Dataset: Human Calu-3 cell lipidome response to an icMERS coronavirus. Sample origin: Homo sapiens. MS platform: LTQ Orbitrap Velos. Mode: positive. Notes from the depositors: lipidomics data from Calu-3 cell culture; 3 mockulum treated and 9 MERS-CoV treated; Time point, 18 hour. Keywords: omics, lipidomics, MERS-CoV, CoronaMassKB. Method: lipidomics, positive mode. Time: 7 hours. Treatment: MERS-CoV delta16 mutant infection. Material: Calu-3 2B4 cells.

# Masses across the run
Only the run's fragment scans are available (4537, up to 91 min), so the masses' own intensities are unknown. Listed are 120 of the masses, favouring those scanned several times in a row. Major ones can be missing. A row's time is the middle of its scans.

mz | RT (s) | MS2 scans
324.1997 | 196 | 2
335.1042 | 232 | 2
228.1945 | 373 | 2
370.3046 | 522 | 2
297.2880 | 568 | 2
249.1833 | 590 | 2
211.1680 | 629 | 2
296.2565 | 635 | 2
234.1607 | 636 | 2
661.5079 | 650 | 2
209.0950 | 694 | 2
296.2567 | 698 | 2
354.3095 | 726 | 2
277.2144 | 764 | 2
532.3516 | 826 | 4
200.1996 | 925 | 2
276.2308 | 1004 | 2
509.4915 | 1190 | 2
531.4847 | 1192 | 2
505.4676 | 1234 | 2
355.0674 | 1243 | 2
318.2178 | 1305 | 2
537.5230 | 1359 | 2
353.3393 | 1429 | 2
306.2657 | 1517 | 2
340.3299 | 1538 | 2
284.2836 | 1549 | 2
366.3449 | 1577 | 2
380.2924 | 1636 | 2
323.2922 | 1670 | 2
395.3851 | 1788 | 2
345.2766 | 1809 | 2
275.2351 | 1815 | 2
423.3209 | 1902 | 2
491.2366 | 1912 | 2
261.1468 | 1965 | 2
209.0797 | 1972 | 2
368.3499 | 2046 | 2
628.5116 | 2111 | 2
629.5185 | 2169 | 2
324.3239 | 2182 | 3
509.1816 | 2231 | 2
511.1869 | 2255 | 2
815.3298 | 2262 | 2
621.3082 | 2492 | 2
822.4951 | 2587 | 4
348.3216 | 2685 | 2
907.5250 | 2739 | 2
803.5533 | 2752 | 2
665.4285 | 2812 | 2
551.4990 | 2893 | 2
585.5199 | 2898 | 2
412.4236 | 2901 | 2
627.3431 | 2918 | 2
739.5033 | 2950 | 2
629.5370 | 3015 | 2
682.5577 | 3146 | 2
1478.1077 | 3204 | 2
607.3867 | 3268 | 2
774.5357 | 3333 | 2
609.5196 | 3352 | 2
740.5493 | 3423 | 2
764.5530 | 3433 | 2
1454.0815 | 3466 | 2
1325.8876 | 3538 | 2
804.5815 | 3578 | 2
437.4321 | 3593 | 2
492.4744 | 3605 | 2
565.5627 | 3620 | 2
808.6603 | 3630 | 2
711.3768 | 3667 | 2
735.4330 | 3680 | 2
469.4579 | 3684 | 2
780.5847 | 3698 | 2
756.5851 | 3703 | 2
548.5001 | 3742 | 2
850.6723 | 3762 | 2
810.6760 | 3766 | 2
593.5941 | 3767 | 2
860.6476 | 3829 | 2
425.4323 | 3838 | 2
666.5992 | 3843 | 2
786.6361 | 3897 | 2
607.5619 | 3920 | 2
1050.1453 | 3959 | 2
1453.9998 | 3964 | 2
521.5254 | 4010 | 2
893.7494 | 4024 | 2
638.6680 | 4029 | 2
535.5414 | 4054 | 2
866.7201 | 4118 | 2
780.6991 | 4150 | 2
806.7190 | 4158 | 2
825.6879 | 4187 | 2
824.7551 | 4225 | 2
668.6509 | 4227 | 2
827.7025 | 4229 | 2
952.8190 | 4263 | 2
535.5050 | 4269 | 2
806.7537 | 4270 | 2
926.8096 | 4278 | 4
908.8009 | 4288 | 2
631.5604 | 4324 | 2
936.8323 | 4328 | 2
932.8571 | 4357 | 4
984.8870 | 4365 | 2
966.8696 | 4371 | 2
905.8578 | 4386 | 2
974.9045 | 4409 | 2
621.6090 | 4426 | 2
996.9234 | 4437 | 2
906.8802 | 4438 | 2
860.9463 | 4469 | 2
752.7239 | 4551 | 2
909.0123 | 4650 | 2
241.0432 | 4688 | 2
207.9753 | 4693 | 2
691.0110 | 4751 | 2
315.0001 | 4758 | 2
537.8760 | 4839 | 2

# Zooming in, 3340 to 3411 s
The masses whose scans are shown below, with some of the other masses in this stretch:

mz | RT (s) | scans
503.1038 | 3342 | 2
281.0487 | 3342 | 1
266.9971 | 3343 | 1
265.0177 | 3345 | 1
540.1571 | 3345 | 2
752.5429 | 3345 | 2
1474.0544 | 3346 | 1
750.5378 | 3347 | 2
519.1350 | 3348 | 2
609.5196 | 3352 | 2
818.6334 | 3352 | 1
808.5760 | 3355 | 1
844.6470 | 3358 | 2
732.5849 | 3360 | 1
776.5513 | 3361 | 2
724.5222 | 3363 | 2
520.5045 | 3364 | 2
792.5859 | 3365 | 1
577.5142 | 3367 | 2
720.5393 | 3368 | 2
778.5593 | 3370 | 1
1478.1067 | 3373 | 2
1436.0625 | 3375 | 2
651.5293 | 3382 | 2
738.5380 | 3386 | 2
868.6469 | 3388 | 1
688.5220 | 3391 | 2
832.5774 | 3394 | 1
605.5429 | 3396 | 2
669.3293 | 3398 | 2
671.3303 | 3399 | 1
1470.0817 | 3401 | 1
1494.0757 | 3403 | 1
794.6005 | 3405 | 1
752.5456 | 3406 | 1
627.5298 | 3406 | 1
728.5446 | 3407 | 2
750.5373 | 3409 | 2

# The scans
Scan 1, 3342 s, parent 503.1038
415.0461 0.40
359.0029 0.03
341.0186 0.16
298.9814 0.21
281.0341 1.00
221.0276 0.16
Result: Reads as siloxane background ion. This scan alone may not settle the call. (p = 0.93)

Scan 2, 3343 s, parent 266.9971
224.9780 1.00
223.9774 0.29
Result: Reads as inorganic or metal-containing ion. This scan alone may not settle the call. (p = 0.78)

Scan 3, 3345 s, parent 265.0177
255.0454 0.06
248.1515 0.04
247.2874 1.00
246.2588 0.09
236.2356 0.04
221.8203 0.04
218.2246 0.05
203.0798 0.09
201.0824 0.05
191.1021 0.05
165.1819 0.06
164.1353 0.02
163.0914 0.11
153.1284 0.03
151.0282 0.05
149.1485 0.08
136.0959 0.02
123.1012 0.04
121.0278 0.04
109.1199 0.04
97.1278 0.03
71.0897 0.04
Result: Reads as inorganic or metal-containing ion. This scan alone may not settle the call. (p = 0.78)

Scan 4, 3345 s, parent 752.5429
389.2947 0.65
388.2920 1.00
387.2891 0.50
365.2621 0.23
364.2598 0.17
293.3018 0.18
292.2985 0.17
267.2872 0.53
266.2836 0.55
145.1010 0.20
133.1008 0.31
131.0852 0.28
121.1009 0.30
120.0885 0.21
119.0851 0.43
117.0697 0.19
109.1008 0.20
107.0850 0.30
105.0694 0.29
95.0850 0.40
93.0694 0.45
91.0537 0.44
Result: By mass alone: 145.1010 C11H13+, 133.1008 C10H13+, 131.0852 C10H11+, 121.1009 C9H13+, 119.0851 C9H11+, 117.0697 C9H9+, 109.1008 C8H13+, 107.0850 C8H11+, 105.0694 C8H9+, 95.0850 C7H11+, 93.0694 C7H9+, 91.0537 C7H7+. Often a marker: 91.0537 (benzyl or tropylium); isomers are possible.

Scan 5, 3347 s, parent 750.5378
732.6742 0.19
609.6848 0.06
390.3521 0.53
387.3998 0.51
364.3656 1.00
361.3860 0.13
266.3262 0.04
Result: Ion formula C43H77NO7P+; adduct and structure open. This scan alone may not settle the call. Some main peaks are unassigned, so the spectrum may be mixed.

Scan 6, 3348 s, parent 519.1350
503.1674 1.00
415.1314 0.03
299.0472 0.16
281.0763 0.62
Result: Reads as siloxane background ion. This scan alone may not settle the call. (p = 0.93)

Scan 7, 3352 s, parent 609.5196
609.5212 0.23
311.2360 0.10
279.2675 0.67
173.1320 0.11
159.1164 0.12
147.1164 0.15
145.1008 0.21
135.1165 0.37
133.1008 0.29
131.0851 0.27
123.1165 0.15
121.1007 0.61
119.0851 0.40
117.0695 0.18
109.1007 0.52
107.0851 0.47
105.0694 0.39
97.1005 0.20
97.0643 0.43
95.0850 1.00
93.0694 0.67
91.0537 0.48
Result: Tentative formulas, best first: C41H69O3+, score 0.88. The first would be C41H68O3 as [M+H]+. Under C41H69O3+: fragment formulas: 311.2360 C22H31O+, 279.2675 C19H35O+, 173.1320 C13H17+, 159.1164 C12H15+, 147.1164 C11H15+, 145.1008 C11H13+, 135.1165 C10H15+, 133.1008 C10H13+, 131.0851 C10H11+, 123.1165 C9H15+, 121.1007 C9H13+, 119.0851 C9H11+, 117.0695 C9H9+, 109.1007 C8H13+, 107.0851 C8H11+, 105.0694 C8H9+, 97.1005 C7H13+, 97.0643 C6H9O+, 95.0850 C7H11+, 93.0694 C7H9+, 91.0537 C7H7+.

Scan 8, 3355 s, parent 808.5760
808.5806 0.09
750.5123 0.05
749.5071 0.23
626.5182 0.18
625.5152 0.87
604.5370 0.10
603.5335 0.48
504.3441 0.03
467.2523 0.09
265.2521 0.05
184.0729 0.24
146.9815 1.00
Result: Ion formula C44H84NNaO8P+; adduct and structure open. (p = 0.95). Class: Glycerophospholipids.
Peaks: 146.9815 = C2H5NaO4P+; 265.2521 = C18H33O+; 467.2523 = C23H41NaO6P+; 603.5335 = C39H71O4+; 749.5071 = C41H75NaO8P+; 808.5806 = C44H84NNaO8P+ (precursor)

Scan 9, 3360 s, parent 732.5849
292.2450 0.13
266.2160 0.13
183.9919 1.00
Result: Best ion formula, uncertain: C41H83NO7P+. This scan alone may not settle the call. (p = 0.70).
Peaks: 183.9919 = C7H5O4P+•

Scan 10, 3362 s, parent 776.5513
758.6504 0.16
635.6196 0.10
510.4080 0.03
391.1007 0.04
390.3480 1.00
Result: Best ion formula, uncertain: C45H79NO7P+. This scan alone may not settle the call. (p = 0.70)

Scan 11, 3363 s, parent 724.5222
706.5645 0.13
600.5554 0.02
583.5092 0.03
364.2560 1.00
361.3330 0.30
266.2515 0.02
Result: Best ion formula, uncertain: C41H75NO7P+.

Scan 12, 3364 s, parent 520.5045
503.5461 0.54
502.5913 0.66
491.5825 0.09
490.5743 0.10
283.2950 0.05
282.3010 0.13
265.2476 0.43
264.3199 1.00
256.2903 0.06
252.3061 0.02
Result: Ion formula C34H66NO2+; adduct and structure open. This scan alone may not settle the call. Some main peaks are unassigned, so the spectrum may be mixed.

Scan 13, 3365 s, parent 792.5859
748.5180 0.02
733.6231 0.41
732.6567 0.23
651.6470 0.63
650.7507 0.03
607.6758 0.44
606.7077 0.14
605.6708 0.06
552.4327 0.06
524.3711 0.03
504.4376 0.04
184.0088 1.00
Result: Best ion formula, uncertain: C46H83NO7P+. This scan alone may not settle the call. Some main peaks are unassigned, so the spectrum may be mixed.

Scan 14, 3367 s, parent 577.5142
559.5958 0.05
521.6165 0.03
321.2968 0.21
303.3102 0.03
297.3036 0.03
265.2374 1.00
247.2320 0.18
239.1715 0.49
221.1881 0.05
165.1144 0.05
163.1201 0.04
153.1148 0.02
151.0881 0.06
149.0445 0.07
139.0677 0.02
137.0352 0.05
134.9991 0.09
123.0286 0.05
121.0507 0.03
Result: Ion formula C37H69O4+; adduct and structure open. This scan alone may not settle the call.

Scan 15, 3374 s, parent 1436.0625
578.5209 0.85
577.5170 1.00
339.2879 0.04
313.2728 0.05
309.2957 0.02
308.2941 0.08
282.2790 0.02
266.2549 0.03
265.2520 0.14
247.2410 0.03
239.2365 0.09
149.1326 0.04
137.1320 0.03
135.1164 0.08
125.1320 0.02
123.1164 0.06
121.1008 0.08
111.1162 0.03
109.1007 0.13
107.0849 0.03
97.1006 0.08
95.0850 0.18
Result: Best ion formula, uncertain: C78H153N2O16P2+. This ion alone may not settle the call. Some main peaks are unassigned, so the spectrum may be mixed.

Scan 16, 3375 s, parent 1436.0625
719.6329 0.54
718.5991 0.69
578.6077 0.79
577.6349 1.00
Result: Best ion formula, uncertain: C78H153N2O16P2+. This ion alone may not settle the call. Some main peaks are unassigned, so the spectrum may be mixed.

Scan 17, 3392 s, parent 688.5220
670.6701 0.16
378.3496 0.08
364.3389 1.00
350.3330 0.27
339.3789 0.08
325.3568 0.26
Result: Ion formula C38H75NO7P+; adduct and structure open. This scan alone may not settle the call. Some main peaks are unassigned, so the spectrum may be mixed.

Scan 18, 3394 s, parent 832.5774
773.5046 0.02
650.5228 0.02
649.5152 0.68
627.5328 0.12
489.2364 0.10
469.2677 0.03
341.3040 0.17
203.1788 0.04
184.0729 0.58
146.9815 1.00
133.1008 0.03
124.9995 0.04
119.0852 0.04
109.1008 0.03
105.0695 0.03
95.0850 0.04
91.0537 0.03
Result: Ion C46H84NNaO8P+, likely [M+Na]+ of C46H84NO8P; structure open. (p = 0.73).
Peaks: 95.0850 = C7H11+; 146.9815 = C2H5NaO4P+; 341.3040 = C21H41O3+; 489.2364 = C25H39NaO6P+

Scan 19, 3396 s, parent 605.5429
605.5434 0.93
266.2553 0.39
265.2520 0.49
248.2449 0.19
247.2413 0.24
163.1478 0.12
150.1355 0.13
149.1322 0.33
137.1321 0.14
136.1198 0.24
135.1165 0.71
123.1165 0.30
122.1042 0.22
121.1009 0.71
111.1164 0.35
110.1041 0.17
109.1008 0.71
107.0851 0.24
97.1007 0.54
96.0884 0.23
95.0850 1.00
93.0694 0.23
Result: By mass alone: 163.1478 C12H19+, 149.1322 C11H17+, 137.1321 C10H17+, 135.1165 C10H15+, 123.1165 C9H15+, 121.1009 C9H13+, 111.1164 C8H15+, 109.1008 C8H13+, 107.0851 C8H11+, 97.1007 C7H13+, 95.0850 C7H11+, 93.0694 C7H9+.

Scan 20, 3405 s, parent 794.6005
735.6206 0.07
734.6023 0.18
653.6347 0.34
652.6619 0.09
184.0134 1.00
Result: A weak lead: PC 38:3, C46H86NO8P, [M+H-H2O]+. (p = 0.59)

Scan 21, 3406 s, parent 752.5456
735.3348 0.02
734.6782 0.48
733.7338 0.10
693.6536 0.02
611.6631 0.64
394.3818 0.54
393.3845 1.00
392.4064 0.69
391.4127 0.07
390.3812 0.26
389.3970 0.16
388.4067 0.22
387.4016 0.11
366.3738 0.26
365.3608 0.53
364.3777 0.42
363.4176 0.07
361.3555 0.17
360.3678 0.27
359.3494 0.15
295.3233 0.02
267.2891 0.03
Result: Ion formula C43H77NO7P+; adduct and structure open. The selected precursor is its M+2 isotope peak.

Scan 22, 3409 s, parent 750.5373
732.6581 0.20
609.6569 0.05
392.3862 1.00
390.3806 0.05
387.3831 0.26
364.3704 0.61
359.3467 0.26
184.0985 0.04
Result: Ion formula C43H77NO7P+; adduct and structure open. This scan alone may not settle the call. (p = 0.98).
Peaks: 387.3831 = C24H51O3+; 392.3862 = C26H50NO+

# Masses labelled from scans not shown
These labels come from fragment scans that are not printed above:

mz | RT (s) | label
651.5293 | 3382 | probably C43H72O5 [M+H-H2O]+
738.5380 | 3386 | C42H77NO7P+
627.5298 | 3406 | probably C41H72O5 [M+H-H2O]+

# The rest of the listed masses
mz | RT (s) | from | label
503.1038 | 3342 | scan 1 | probably a siloxane background ion
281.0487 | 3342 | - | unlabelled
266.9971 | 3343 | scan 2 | probably an inorganic or metal-containing ion
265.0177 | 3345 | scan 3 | probably an inorganic or metal-containing ion
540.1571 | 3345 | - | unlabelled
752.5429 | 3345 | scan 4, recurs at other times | unlabelled (perhaps background, or a peak's tail)
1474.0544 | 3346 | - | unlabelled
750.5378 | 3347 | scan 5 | probably C43H77NO7P+ (the spectrum may be mixed)
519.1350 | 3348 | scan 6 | probably a siloxane background ion
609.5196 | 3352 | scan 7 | unlabelled
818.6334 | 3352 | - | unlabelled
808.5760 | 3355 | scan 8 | C44H84NNaO8P+
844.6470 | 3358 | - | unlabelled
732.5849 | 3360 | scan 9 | tentatively C41H83NO7P+
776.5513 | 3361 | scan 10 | tentatively C45H79NO7P+
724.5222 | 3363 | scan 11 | tentatively C41H75NO7P+
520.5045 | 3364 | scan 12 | probably C34H66NO2+ (the spectrum may be mixed)
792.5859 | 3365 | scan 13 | tentatively C46H83NO7P+ (the spectrum may be mixed)
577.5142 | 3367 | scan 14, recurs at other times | probably C37H69O4+ (perhaps background, or a peak's tail)
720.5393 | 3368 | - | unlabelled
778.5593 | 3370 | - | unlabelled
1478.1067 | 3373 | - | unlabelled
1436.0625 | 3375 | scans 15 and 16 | tentatively C78H153N2O16P2+ (the spectrum may be mixed)
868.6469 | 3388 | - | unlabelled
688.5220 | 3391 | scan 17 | probably C38H75NO7P+ (the spectrum may be mixed)
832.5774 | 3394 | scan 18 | probably C46H84NO8P [M+Na]+
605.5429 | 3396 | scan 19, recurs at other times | unlabelled (perhaps background, or a peak's tail)
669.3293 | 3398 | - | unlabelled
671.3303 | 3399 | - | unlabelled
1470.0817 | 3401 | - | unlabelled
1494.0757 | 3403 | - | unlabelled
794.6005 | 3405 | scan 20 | tentatively PC 38:3, C46H86NO8P [M+H-H2O]+
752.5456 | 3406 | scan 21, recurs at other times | perhaps an isotope peak of C43H77NO7P+ (perhaps background, or a peak's tail)
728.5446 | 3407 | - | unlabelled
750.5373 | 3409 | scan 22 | probably C43H77NO7P+